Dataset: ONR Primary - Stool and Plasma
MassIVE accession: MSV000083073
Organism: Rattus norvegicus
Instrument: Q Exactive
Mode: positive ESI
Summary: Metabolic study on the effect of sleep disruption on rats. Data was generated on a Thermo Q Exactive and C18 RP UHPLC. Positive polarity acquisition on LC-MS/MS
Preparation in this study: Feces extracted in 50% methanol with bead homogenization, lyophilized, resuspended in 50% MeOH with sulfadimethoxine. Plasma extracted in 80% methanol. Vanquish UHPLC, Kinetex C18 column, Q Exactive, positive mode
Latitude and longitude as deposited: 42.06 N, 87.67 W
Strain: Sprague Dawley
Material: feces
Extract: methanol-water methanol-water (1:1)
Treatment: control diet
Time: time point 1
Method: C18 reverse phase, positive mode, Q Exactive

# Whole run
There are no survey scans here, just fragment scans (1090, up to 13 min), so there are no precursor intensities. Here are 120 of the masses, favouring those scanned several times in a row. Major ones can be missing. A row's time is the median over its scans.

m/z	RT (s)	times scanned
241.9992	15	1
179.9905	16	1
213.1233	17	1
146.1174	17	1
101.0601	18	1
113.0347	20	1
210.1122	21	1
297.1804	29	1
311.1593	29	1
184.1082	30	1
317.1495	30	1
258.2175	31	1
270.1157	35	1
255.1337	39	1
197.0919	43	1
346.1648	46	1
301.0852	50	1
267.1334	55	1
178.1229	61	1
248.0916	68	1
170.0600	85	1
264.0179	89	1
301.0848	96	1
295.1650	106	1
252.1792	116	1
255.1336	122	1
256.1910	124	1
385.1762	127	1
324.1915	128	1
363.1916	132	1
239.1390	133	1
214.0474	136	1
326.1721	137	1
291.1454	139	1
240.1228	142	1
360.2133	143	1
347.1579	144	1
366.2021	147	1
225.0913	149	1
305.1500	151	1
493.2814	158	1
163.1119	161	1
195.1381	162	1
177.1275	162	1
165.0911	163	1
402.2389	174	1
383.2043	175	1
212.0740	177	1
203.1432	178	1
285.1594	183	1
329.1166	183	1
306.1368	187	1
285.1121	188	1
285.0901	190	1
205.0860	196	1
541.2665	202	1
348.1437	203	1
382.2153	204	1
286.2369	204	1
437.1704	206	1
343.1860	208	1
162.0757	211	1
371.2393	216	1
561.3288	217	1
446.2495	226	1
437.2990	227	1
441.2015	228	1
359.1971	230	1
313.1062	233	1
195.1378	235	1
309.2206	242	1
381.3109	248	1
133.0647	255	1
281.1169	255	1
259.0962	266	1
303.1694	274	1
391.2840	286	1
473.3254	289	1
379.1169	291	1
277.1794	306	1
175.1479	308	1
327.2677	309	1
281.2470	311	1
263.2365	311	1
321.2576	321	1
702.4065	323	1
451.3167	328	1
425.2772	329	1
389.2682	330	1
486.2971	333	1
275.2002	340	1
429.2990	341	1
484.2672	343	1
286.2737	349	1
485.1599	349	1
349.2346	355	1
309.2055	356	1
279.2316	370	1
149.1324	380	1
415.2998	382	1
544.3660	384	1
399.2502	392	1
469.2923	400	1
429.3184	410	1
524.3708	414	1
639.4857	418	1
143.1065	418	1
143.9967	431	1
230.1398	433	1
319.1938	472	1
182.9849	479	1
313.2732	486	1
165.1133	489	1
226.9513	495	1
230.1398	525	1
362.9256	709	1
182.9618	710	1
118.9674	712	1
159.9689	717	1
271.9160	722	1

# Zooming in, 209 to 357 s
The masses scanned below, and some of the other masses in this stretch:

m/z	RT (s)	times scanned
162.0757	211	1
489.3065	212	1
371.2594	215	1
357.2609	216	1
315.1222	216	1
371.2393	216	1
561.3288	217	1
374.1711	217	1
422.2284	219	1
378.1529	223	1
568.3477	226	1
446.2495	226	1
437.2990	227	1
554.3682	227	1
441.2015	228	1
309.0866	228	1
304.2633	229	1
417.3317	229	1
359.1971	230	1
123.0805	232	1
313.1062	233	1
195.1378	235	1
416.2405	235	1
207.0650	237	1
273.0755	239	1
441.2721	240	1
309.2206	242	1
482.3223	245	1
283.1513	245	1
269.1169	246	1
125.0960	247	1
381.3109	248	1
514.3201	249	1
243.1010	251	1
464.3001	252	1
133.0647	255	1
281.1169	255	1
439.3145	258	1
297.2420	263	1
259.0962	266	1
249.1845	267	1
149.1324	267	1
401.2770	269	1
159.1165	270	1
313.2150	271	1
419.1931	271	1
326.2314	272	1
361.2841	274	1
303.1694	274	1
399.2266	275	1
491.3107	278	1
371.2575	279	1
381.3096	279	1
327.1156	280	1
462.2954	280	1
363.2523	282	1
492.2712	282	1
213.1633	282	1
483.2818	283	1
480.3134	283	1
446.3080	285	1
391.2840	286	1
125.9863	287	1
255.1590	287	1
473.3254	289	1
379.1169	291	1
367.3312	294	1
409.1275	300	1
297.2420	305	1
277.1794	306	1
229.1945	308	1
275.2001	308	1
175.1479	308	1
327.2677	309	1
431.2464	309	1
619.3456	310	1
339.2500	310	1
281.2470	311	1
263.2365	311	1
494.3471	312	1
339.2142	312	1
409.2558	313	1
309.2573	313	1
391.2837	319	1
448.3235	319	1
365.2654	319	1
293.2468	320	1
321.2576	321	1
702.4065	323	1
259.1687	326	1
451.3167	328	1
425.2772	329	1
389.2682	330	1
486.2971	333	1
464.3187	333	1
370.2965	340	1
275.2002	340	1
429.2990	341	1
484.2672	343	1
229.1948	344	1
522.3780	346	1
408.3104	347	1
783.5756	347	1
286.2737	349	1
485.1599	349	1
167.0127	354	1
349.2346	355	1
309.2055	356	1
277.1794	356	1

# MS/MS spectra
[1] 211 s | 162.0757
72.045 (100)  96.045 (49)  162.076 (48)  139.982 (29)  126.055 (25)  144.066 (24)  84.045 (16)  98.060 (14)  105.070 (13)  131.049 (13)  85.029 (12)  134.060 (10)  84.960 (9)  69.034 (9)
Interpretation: Composition C6H12NO4+; not identified further. (p = 0.99). Likely class: Organooxygen compounds.
Fragment ions: m/z 69.034 C4H5O+ (C2H7NO3 lost); m/z 72.045 C3H6NO+ (C3H6O3 lost); m/z 84.045 C4H6NO+ (C2H6O3 lost); m/z 85.029 C4H5O2+ (C2H7NO2 lost); m/z 96.045 C5H6NO+; m/z 98.060 C5H8NO+ (CH2O2 + H2O lost); m/z 126.055 C6H8NO2+ (2 H2O lost); m/z 144.066 C6H10NO3+ (H2O lost); m/z 162.076 C6H12NO4+ precursor

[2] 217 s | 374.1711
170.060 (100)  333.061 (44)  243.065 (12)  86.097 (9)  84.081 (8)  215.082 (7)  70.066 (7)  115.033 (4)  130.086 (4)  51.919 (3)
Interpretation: Low-mass fragments fit 86.097 C5H12N+, 84.081 C5H10N+. Formula: undetermined. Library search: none.

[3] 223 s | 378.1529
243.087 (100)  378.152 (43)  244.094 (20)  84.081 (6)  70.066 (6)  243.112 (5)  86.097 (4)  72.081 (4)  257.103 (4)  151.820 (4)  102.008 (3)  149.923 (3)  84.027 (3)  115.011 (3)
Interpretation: Low-mass fragments fit 84.081 C5H10N+, 70.066 C4H8N+. Formula: undetermined. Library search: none.

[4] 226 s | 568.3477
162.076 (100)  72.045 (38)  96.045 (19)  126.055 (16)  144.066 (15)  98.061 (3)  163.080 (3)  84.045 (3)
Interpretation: Ranked ion formulas (unconfirmed): C30H50NO9+ 0.88. If C30H50NO9+: fragment formulas: 162.076 C6H12NO4+, 144.066 C6H10NO3+, 126.055 C6H8NO2+, 96.045 C5H6NO+, 72.045 C3H6NO+. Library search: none.

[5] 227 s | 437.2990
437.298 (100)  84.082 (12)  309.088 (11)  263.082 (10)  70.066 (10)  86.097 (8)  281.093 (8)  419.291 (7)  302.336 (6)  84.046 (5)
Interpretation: Best ion formula, uncertain: C22H42N2NaO5+. Another ion of the same compound would help confirm this.

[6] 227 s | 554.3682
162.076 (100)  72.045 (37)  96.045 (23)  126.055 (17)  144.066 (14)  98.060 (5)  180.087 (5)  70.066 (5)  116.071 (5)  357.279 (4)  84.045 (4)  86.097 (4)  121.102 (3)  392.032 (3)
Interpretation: C30H52NO8+; most likely C30H51NO8 as [M+H]+. No structure assigned. (p = 0.90). Likely class: Steroids and steroid derivatives.
Fragment ions: m/z 70.066 C4H8N+; m/z 72.045 C3H6NO+; m/z 96.045 C5H6NO+; m/z 98.060 C5H8NO+; m/z 116.071 C5H10NO2+; m/z 126.055 C6H8NO2+; m/z 144.066 C6H10NO3+; m/z 162.076 C6H12NO4+; m/z 180.087 C6H14NO5+; m/z 357.279 C24H37O2+

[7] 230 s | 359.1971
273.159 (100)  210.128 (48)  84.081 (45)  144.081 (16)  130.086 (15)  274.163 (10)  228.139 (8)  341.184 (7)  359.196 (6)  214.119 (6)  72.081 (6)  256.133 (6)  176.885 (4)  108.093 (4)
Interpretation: Composition C20H27N2O4+; not identified further. (p = 0.93).
Fragment ions: m/z 72.081 C4H10N+; m/z 84.081 C5H10N+; m/z 130.086 C6H12NO2+; m/z 144.081 C10H10N+; m/z 210.128 C15H16N+; m/z 228.139 C15H18NO+; m/z 256.133 C16H18NO2+; m/z 359.196 C20H27N2O4+ precursor

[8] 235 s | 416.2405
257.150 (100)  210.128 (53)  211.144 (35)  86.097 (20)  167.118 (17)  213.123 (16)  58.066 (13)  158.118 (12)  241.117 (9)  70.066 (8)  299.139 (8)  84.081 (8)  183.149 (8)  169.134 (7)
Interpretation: Low-mass fragments fit 169.134 C9H17N2O+, 158.118 C8H16NO2+, 86.097 C5H12N+, 84.081 C5H10N+, 70.066 C4H8N+. Often a marker: 86.097 (leucine or isoleucine immonium); isomers are possible. Formula: undetermined. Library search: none.

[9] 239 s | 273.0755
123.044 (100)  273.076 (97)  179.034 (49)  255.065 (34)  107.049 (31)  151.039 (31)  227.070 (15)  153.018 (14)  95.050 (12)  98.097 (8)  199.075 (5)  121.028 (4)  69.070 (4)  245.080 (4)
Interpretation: Tentatively BIDD:ER0071, O=C1c2c(O)cc(O)cc2OCC1c1ccc(O)cc1 (C15H12O5, [M+H]+). (p = 0.52). Likely class: Isoflavonoids.
Fragment ions: m/z 95.050 C6H7O+; m/z 107.049 C7H7O+; m/z 123.044 C7H7O2+; m/z 151.039 C8H7O3+; m/z 153.018 C7H5O4+; m/z 179.034 C9H7O4+ (C6H6O lost); m/z 199.075 C13H11O2+ (C2H2O3 lost); m/z 227.070 C14H11O3+ (CH2O2 lost); m/z 255.065 C15H11O4+ (H2O lost); m/z 273.076 C15H13O5+ precursor
Candidates for C15H12O5 [M+H]+, with the chance of each: 52% BIDD:ER0071, O=C1c2c(O)cc(O)cc2OCC1c1ccc(O)cc1; 18% 6-Hydroxydihydrodaidzein, O=C1c2cc(O)c(O)cc2OCC1c1ccc(O)cc1; 5% 8-Hydroxydihydrodaidzein, O=C1c2ccc(O)c(O)c2OCC1c1ccc(O)cc1; 4% 7,8-dihydroxy-3-(4-hydroxyphenyl)-3,4-dihydrochromen-2-one, O=C1Oc2c(ccc(O)c2O)CC1c1ccc(O)cc1; 21% none of these

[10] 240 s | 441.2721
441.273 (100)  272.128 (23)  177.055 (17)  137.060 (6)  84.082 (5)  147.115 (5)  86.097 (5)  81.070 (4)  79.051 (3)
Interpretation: Best ion formula, uncertain: C24H38N2NaO4+. This scan alone may not settle the call. (p = 0.73).
Fragment ions: m/z 81.070 C6H9+; m/z 84.082 C5H10N+; m/z 86.097 C5H12N+; m/z 137.060 C8H9O2+; m/z 177.055 C10H9O3+; m/z 272.128 C16H18NO3+; m/z 441.273 C24H38N2NaO4+ precursor
Candidates for C24H38N2O4 [M+Na]+, with the chance of each: 12% CCCCCCCCCC(=O)NCCCCNC(=O)C=Cc1ccc(O)c(OC)c1 (in silico); 88% none of these

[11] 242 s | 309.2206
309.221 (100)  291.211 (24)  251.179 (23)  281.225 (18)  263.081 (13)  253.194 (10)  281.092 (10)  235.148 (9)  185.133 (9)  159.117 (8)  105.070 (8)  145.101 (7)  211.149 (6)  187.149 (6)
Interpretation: Best ion formula, uncertain: C22H29O+. (p = 0.79).
Fragment ions: m/z 105.070 C8H9+; m/z 145.101 C11H13+; m/z 159.117 C12H15+; m/z 185.133 C14H17+; m/z 187.149 C14H19+; m/z 211.149 C16H19+ (C6H10O lost); m/z 235.148 C18H19+ (C4H10O lost); m/z 291.211 C22H27+ (H2O lost); m/z 309.221 C22H29O+ precursor
Candidates for C22H32O3 [M+H-2H2O]+, with the chance of each: 6% CC(C=O)C1CCC2C3=CC=C4CC(O)CC(O)C4(C)C3CCC21C; 5% CC(C(=O)O)C1CCC2C3=CC=C4CC(O)CCC4(C)C3CCC21C (in silico); 3% CC(C(=O)O)C1CCC2C3CC(=O)C45CC4CCC5(C)C3CCC12C; 86% none of these

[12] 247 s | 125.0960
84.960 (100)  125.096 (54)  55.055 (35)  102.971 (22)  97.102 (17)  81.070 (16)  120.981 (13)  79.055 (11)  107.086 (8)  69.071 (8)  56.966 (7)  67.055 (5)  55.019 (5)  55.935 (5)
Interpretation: C8H13O+; most likely C8H12O as [M+H]+. No structure assigned.

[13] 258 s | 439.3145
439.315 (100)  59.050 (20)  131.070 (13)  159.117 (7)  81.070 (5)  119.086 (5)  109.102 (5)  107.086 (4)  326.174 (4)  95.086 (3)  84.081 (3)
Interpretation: Low-mass fragments fit 159.117 C12H15+, 131.070 C6H11O3+, 119.086 C9H11+, 109.102 C8H13+, 107.086 C8H11+, 95.086 C7H11+, 84.081 C5H10N+, 81.070 C6H9+. Often a marker: 84.081 (lysine or pipecolate immonium); isomers are possible. Formula: undetermined. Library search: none.

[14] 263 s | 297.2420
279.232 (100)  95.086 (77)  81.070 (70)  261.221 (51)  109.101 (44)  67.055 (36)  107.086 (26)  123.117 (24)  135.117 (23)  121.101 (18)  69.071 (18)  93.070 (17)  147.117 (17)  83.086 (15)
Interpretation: A weak lead: FA 18:1;O2, C18H34O4, [M+H-H2O]+. (p = 0.55).
Fragment ions: m/z 67.055 C5H7+; m/z 69.071 C5H9+; m/z 81.070 C6H9+; m/z 83.086 C6H11+; m/z 93.070 C7H9+; m/z 95.086 C7H11+; m/z 107.086 C8H11+; m/z 109.101 C8H13+; m/z 121.101 C9H13+; m/z 123.117 C9H15+; m/z 135.117 C10H15+; m/z 147.117 C11H15+; m/z 261.221 C18H29O+ (2 H2O lost); m/z 279.232 C18H31O2+ (H2O lost)

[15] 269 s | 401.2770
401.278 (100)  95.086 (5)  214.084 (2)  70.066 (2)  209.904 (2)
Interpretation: Best ion formula, uncertain: C22H38N2NaO3+. (p = 0.90).
Fragment ions: m/z 70.066 C4H8N+; m/z 95.086 C7H11+; m/z 214.084 C11H13NNaO2+; m/z 401.278 C22H38N2NaO3+ precursor
Candidates for C22H38N2O3 [M+Na]+, with the chance of each: 22% CCCCCCCCCCCCCCNC(=O)C=C1OC(=O)N2CCCC12; 7% CC(C)NC(=O)C(C)C1CCC2(C)CCC(NC(=O)C3CC3)C(C)C2C1O; 4% CC(=O)NC1CCC2(C)CCC(C(C)C(=O)N3CCCCC3)C(O)C2C1C; 67% none of these

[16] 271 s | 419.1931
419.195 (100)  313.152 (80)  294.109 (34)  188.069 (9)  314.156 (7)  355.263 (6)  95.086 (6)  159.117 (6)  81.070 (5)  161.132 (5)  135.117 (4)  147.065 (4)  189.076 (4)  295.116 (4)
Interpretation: Best ion formula, uncertain: C23H28N2NaO4+. (p = 0.64).
Fragment ions: m/z 81.070 C6H9+; m/z 95.086 C7H11+; m/z 135.117 C10H15+; m/z 147.065 C6H11O4+; m/z 159.117 C12H15+; m/z 161.132 C12H17+; m/z 188.069 C9H11NNaO2+; m/z 313.152 C16H22N2NaO3+; m/z 419.195 C23H28N2NaO4+ precursor

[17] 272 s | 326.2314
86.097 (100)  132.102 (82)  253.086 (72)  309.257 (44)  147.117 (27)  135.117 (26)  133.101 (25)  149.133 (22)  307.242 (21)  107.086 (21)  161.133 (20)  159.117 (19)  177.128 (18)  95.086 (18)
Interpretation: Best ion formula, uncertain: C18H32NO4+. (p = 0.87).
Fragment ions: m/z 86.097 C5H12N+; m/z 95.086 C7H11+; m/z 107.086 C8H11+; m/z 132.102 C6H14NO2+; m/z 133.101 C10H13+; m/z 135.117 C10H15+; m/z 147.117 C11H15+; m/z 149.133 C11H17+; m/z 159.117 C12H15+; m/z 161.133 C12H17+; m/z 177.128 C12H17O+

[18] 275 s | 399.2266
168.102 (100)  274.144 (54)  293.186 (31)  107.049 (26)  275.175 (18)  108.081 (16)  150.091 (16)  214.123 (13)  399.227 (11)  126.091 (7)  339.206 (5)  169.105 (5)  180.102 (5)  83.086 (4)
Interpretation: C23H31N2O4+; most likely C23H30N2O4 as [M+H]+. No structure assigned. (p = 0.84).
Fragment ions: m/z 83.086 C6H11+; m/z 107.049 C7H7O+; m/z 108.081 C7H10N+; m/z 126.091 C7H12NO+; m/z 150.091 C9H12NO+; m/z 168.102 C9H14NO2+; m/z 180.102 C10H14NO2+; m/z 214.123 C14H16NO+; m/z 274.144 C16H20NO3+; m/z 293.186 C16H25N2O3+; m/z 339.206 C21H27N2O2+ (C2H4O2 lost); m/z 399.227 C23H31N2O4+ precursor

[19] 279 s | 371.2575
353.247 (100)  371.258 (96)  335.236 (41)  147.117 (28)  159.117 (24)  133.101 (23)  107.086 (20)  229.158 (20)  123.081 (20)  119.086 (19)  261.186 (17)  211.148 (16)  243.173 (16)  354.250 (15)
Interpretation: C24H35O3+; most likely C24H38O5 as [M+H-2H2O]+. No structure assigned. (p = 0.77). Likely class: Steroids and steroid derivatives.
Fragment ions: m/z 107.086 C8H11+; m/z 119.086 C9H11+; m/z 123.081 C8H11O+; m/z 133.101 C10H13+; m/z 147.117 C11H15+; m/z 159.117 C12H15+; m/z 211.148 C16H19+; m/z 229.158 C16H21O+; m/z 261.186 C17H25O2+; m/z 335.236 C24H31O+ (2 H2O lost); m/z 353.247 C24H33O2+ (H2O lost); m/z 371.258 C24H35O3+ precursor
Candidates for C24H38O5 [M+H-2H2O]+, with the chance of each: 12% CC(CCC(=O)O)C1CCC2C3C(=CC(O)C12C)C1(C)CCC(O)CC1CC3O; 10% CC(CCC(=O)O)C1CCC2C3C(=O)C(O)C4CC(O)CCC4(C)C3CCC12C; 3% CC(CCC(=O)O)C1CCC2C3C(O)C=C4CC(O)CCC4(C)C3C(O)CC12C; 75% none of these

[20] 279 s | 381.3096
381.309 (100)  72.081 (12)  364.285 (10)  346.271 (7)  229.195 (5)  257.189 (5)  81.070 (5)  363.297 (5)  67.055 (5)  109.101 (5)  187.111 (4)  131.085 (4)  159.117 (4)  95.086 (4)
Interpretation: Mass differences fit NH3 to 364.285. Low-mass fragments fit 159.117 C12H15+, 131.085 C10H11+, 109.101 C8H13+, 95.086 C7H11+, 81.070 C6H9+, 72.081 C4H10N+, 67.055 C5H7+. Formula: undetermined. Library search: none.

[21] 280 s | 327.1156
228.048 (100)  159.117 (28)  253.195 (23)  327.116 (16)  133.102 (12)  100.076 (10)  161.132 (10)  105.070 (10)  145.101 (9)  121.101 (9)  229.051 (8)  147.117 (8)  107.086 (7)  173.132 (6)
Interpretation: Ranked ion formulas (unconfirmed): C18H19N2O2S+ 0.68; C12H20N2NaO7+ 0.08. If right, neutral C18H18N2O2S, [M+H]+. If C18H19N2O2S+: assigned ions: 228.048 C13H10NOS+, 159.117 C12H15+, 147.117 C11H15+, 145.101 C11H13+, 133.102 C10H13+, 121.101 C9H13+, 107.086 C8H11+, 105.070 C8H9+, 100.076 C5H10NO+. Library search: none.

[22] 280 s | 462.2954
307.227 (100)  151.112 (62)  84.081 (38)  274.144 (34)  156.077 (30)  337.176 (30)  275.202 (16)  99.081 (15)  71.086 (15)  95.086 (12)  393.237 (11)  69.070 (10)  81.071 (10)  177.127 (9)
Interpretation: Low-mass fragments fit 156.077 C6H10N3O2+, 151.112 C10H15O+, 99.081 C6H11O+, 95.086 C7H11+, 84.081 C5H10N+, 69.070 C5H9+. Often a marker: 84.081 (lysine or pipecolate immonium); isomers are possible. Ranked ion formulas (unconfirmed): C25H40N3O5+ 0.46. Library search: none.

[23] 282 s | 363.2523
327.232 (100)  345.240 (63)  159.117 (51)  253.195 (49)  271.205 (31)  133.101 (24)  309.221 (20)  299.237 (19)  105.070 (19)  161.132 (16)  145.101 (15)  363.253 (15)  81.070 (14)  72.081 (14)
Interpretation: C22H35O4+; most likely C22H34O4 as [M+H]+. No structure assigned. (p = 0.84). Likely class: Steroids and steroid derivatives.
Fragment ions: m/z 81.070 C6H9+; m/z 105.070 C8H9+; m/z 133.101 C10H13+; m/z 145.101 C11H13+; m/z 159.117 C12H15+; m/z 161.132 C12H17+; m/z 253.195 C19H25+; m/z 271.205 C19H27O+ (C3H8O3 lost); m/z 299.237 C21H31O+ (CH2O2 + H2O lost); m/z 309.221 C22H29O+ (3 H2O lost); m/z 327.232 C22H31O2+ (2 H2O lost); m/z 363.253 C22H35O4+ precursor
Candidates, with the chance of each: 12% Dinorhyocholic acid, CC(C(=O)O)C1CCC2C3C(O)C(O)C4CC(O)CCC4(C)C3CCC12C as [M+H-H2O]+; 9% CC1C(=O)OC2CC3C4CCC5CC(O)C(O)CC5(C)C4CCC3(C)C21 as [M+H]+; 8% CC(C(=O)O)C1CCC2C3CCC4CC(O)CCC4(C)C3C(=O)CC12C as [M+H]+; 7% Dinoravicholic acid, CC(C(=O)O)C1C(O)CC2C3C(O)CC4CC(O)CCC4(C)C3CCC21C as [M+H-H2O]+; 64% none of these

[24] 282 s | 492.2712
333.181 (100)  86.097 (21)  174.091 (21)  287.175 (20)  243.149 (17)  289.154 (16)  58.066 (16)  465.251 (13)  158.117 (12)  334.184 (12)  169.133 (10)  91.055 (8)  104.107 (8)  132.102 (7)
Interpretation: Best ion formula, uncertain: C25H38N3O7+. (p = 0.52).
Fragment ions: m/z 58.066 C3H8N+; m/z 86.097 C5H12N+; m/z 91.055 C7H7+; m/z 104.107 C5H14NO+; m/z 132.102 C6H14NO2+; m/z 158.117 C8H16NO2+; m/z 169.133 C9H17N2O+; m/z 174.091 C11H12NO+; m/z 243.149 C15H19N2O+; m/z 287.175 C17H23N2O2+; m/z 289.154 C16H21N2O3+; m/z 333.181 C18H25N2O4+

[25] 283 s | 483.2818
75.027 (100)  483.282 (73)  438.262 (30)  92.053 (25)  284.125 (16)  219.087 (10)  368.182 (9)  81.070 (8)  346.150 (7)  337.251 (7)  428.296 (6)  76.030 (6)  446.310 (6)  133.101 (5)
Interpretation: Composition C26H40N2NaO5+; not identified further. Another ion of the same compound would help confirm this.

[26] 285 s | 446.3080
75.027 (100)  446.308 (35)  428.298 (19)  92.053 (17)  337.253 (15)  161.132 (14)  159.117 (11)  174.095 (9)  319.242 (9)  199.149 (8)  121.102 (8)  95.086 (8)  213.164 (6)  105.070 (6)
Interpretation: Best ion formula, uncertain: C27H44NO2S+. (p = 0.72).
Fragment ions: m/z 75.027 C3H7S+; m/z 92.053 C3H10NS+; m/z 95.086 C7H11+; m/z 105.070 C8H9+; m/z 121.102 C9H13+; m/z 159.117 C12H15+; m/z 161.132 C12H17+; m/z 174.095 C8H16NOS+; m/z 199.149 C15H19+; m/z 213.164 C16H21+; m/z 319.242 C24H31+; m/z 337.253 C24H33O+; m/z 428.298 C27H42NOS+ (H2O lost); m/z 446.308 C27H44NO2S+ precursor
Candidates, with the chance of each: 17% CSCCNC(=O)CCC(C)C1CCC2C3C(O)C(O)C4CC(O)CCC4(C)C3CCC12C as [M+H-2H2O]+; 6% CSCCNC(=O)CCC(C)C1CCC2C3C(O)CC4CC(=O)CCC4(C)C3CCC12C as [M+H-H2O]+ (in silico); 77% none of these

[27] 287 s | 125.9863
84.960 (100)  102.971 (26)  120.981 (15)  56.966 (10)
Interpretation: Likely calcium adduct ion: CaC3H4NO2+. (p = 0.65)

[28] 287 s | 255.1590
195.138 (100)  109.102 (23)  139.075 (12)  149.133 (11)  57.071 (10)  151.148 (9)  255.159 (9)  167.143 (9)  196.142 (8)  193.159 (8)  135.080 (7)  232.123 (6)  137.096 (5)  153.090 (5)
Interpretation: C14H23O4+; most likely C14H22O4 as [M+H]+. No structure assigned. (p = 0.89).
Fragment ions: m/z 57.071 C4H9+; m/z 109.102 C8H13+; m/z 135.080 C9H11O+; m/z 137.096 C9H13O+; m/z 139.075 C8H11O2+; m/z 149.133 C11H17+; m/z 151.148 C11H19+; m/z 167.143 C11H19O+ (C3H4O3 lost); m/z 193.159 C13H21O+ (CH2O3 lost); m/z 195.138 C12H19O2+ (C2H4O2 lost); m/z 255.159 C14H23O4+ precursor

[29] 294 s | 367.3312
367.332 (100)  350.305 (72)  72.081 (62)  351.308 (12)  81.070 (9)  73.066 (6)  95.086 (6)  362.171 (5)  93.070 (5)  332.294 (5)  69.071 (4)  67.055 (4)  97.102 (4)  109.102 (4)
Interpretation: A weak lead: FA 18:2;O amide of putrescine, C22H42N2O2, [M+H]+. (p = 0.70).
Fragment ions: m/z 67.055 C5H7+; m/z 69.071 C5H9+; m/z 72.081 C4H10N+; m/z 73.066 C4H9O+; m/z 81.070 C6H9+; m/z 93.070 C7H9+; m/z 95.086 C7H11+; m/z 97.102 C7H13+; m/z 109.102 C8H13+; m/z 350.305 C22H40NO2+ (NH3 lost); m/z 367.332 C22H43N2O2+ precursor

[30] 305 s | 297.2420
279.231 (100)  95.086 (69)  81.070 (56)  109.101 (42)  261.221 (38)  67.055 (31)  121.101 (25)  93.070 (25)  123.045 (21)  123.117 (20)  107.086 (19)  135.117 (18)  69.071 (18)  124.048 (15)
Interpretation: Composition C18H33O3+; not identified further. (p = 1.00).
Fragment ions: m/z 67.055 C5H7+; m/z 69.071 C5H9+; m/z 81.070 C6H9+; m/z 93.070 C7H9+; m/z 95.086 C7H11+; m/z 107.086 C8H11+; m/z 109.101 C8H13+; m/z 121.101 C9H13+; m/z 123.045 C7H7O2+; m/z 123.117 C9H15+; m/z 135.117 C10H15+; m/z 261.221 C18H29O+ (2 H2O lost)

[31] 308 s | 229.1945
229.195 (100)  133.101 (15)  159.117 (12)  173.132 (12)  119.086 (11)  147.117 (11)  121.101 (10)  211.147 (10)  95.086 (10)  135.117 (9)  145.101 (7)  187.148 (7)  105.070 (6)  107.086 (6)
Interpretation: Mass differences fit C3H6 to 187.148, C4H8 to 173.132. Low-mass fragments fit 173.132 C13H17+, 159.117 C12H15+, 147.117 C11H15+, 145.101 C11H13+, 135.117 C10H15+, 133.101 C10H13+, 121.101 C9H13+, 119.086 C9H11+, 107.086 C8H11+, 105.070 C8H9+, 95.086 C7H11+. Formula: undetermined. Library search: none.

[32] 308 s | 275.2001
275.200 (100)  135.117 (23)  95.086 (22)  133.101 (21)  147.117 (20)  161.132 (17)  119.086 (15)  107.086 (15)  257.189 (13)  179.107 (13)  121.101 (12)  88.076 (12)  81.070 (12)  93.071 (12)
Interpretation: Mass differences fit H2O to 257.189. Low-mass fragments fit 147.117 C11H15+, 135.117 C10H15+, 133.101 C10H13+, 121.101 C9H13+, 119.086 C9H11+, 107.086 C8H11+, 95.086 C7H11+, 93.071 C7H9+, 81.070 C6H9+. Formula: undetermined. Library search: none.

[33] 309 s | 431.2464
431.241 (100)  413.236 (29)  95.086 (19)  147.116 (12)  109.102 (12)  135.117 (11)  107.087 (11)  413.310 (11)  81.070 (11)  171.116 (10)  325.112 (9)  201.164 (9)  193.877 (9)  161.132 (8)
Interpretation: Mass differences fit H2O to 413.236. Low-mass fragments fit 135.117 C10H15+, 109.102 C8H13+, 95.086 C7H11+, 81.070 C6H9+. Formula: undetermined. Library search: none.

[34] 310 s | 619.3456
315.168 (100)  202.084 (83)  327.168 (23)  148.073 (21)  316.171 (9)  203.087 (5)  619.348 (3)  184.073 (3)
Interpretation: [M+Na]+ of C33H48N4O6, probably Stercobilinogen, CCC1C(=O)NC(Cc2[nH]c(Cc3[nH]c(CC4NC(=O)C(C)C4CC)c(C)c3CCC(=O)O)c(CCC(=O)O)c2C)C1C. (p = 0.77).
Fragment ions: m/z 148.073 C7H11NNaO+; m/z 202.084 C10H13NNaO2+; m/z 619.348 C33H48N4NaO6+ precursor
Candidates for C33H48N4O6 [M+Na]+, with the chance of each: 77% Stercobilinogen, CCC1C(=O)NC(Cc2[nH]c(Cc3[nH]c(CC4NC(=O)C(C)C4CC)c(C)c3CCC(=O)O)c(CCC(=O)O)c2C)C1C; 23% none of these

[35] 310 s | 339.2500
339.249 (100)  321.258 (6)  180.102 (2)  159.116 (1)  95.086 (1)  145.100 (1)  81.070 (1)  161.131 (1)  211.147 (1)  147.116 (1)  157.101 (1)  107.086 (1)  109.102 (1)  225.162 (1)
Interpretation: Best ion formula, uncertain: C18H36NaO4+. The call may need more than this one scan.

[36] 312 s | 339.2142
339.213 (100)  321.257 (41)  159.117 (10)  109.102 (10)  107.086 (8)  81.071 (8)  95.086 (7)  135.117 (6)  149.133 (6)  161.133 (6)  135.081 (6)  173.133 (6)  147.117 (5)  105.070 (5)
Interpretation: Low-mass fragments fit 173.133 C13H17+, 161.133 C12H17+, 159.117 C12H15+, 149.133 C11H17+, 147.117 C11H15+, 135.117 C10H15+, 135.081 C9H11O+, 109.102 C8H13+, 107.086 C8H11+, 105.070 C8H9+, 95.086 C7H11+. Formula: undetermined. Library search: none.

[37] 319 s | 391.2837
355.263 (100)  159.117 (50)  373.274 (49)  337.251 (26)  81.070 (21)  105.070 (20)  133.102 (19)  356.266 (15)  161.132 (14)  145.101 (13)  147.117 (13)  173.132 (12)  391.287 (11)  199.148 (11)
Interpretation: C24H39O4+; most likely C24H38O4 as [M+H]+. No structure assigned. (p = 0.79).
Fragment ions: m/z 81.070 C6H9+; m/z 105.070 C8H9+; m/z 133.102 C10H13+; m/z 145.101 C11H13+; m/z 147.117 C11H15+; m/z 159.117 C12H15+; m/z 161.132 C12H17+; m/z 173.132 C13H17+; m/z 199.148 C15H19+; m/z 355.263 C24H35O2+ (2 H2O lost); m/z 373.274 C24H37O3+ (H2O lost); m/z 391.287 C24H39O4+ precursor
Candidates for C24H38O4 [M+H]+, with the chance of each: 9% CC(CCC(=O)O)C1CCC2C3CC(=O)C4CC(O)CCC4(C)C3CCC12C; 5% 3beta,7beta-Dihydroxychol-5-en-24-oic Acid, CC(CCC(=O)O)C1CCC2C3C(O)C=C4CC(O)CCC4(C)C3CCC12C; 86% none of these

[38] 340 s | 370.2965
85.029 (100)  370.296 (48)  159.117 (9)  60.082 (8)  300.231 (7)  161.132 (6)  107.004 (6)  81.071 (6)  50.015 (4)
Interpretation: C21H40NO4+; most likely C21H40NO4 as [M]+. No structure assigned. (p = 0.85). Likely class: Fatty Acyls.
Fragment ions: m/z 60.082 C3H10N+; m/z 81.071 C6H9+; m/z 85.029 C4H5O2+; m/z 159.117 C12H15+; m/z 161.132 C12H17+; m/z 370.296 C21H40NO4+ precursor

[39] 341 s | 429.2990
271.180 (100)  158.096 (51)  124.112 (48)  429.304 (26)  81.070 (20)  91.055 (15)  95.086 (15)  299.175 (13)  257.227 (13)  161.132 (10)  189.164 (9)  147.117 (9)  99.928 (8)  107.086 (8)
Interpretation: Composition C27H41O4+; not identified further. This scan alone may not settle the call. Some main peaks are unassigned, so the spectrum may be mixed.

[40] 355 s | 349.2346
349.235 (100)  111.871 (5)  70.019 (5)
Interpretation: Composition C19H34NaO4+; not identified further. Another ion of the same compound would help confirm this.

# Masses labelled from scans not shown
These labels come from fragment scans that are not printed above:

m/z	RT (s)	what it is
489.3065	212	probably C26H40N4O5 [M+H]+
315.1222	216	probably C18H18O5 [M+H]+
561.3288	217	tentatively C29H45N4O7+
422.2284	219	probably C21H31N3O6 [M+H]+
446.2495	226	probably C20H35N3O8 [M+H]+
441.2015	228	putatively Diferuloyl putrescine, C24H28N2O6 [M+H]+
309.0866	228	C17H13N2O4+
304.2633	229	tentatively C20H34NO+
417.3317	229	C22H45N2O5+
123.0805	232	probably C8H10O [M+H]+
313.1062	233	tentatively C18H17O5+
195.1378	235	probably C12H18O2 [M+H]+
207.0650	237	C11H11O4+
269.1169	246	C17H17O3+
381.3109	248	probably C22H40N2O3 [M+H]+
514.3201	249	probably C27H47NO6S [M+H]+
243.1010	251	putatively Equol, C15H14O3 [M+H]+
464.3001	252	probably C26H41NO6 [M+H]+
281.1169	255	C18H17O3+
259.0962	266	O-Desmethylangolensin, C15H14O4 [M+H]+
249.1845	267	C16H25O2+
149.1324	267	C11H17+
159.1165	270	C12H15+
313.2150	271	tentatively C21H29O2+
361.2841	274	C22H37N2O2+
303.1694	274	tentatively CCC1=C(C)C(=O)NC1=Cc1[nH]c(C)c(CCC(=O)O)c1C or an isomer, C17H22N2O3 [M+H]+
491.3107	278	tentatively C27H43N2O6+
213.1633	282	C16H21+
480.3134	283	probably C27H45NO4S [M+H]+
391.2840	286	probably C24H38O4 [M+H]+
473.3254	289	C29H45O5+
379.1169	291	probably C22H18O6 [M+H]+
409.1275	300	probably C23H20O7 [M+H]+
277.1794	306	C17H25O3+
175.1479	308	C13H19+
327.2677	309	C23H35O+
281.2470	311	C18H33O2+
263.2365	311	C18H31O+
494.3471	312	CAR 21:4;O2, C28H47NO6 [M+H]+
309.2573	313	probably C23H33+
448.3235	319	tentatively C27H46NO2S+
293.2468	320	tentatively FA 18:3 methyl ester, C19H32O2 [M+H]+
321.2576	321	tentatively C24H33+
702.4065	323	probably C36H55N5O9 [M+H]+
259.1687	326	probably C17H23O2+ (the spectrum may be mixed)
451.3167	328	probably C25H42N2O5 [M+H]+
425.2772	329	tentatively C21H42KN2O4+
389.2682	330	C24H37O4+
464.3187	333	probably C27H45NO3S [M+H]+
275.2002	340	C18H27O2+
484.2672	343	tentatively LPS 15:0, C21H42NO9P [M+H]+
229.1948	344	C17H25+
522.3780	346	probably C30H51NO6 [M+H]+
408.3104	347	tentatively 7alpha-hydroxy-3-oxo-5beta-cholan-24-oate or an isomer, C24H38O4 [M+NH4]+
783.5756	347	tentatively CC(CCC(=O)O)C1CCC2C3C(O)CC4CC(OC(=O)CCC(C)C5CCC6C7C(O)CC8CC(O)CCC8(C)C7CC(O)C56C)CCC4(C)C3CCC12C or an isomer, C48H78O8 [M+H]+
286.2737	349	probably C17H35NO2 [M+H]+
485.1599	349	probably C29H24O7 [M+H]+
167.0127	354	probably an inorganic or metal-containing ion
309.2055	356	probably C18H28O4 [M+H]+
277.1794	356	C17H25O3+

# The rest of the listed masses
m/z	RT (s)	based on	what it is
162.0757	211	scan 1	C6H12NO4+
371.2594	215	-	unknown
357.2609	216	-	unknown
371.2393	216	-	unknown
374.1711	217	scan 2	unknown
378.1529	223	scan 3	unknown
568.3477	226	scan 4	unknown
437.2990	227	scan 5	tentatively C22H42N2NaO5+
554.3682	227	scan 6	probably C30H51NO8 [M+H]+
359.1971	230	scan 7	C20H27N2O4+
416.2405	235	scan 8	unknown
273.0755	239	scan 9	tentatively BIDD:ER0071, C15H12O5 [M+H]+
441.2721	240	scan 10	tentatively C24H38N2NaO4+
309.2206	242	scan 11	tentatively C22H29O+
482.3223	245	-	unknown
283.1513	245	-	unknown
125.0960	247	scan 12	probably C8H12O [M+H]+
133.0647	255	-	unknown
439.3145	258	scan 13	unknown
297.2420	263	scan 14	tentatively FA 18:1;O2, C18H34O4 [M+H-H2O]+
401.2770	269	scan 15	tentatively C22H38N2NaO3+
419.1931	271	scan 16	tentatively C23H28N2NaO4+
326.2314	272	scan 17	tentatively C18H32NO4+
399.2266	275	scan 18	probably C23H30N2O4 [M+H]+
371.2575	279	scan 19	probably C24H38O5 [M+H-2H2O]+
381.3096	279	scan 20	unknown
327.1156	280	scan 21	unknown
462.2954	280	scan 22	unknown
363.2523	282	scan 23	probably C22H34O4 [M+H]+
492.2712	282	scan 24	tentatively C25H38N3O7+
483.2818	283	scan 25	probably C26H40N2NaO5+
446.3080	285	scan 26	tentatively C27H44NO2S+
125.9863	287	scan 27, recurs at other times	probably a calcium adduct ion (perhaps background, or a peak's tail)
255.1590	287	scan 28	probably C14H22O4 [M+H]+
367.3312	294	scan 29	tentatively FA 18:2;O amide of putrescine, C22H42N2O2 [M+H]+
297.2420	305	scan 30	C18H33O3+
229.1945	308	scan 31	unknown
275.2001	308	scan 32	unknown
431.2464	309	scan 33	unknown
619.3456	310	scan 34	likely Stercobilinogen, C33H48N4O6 [M+Na]+
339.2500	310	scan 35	tentatively C18H36NaO4+
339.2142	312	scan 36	unknown
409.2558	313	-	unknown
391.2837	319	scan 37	probably C24H38O4 [M+H]+
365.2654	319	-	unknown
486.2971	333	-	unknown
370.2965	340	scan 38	probably C21H40NO4 [M]+
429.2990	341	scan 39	probably C27H41O4+ (the spectrum may be mixed)
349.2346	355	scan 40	probably C19H34NaO4+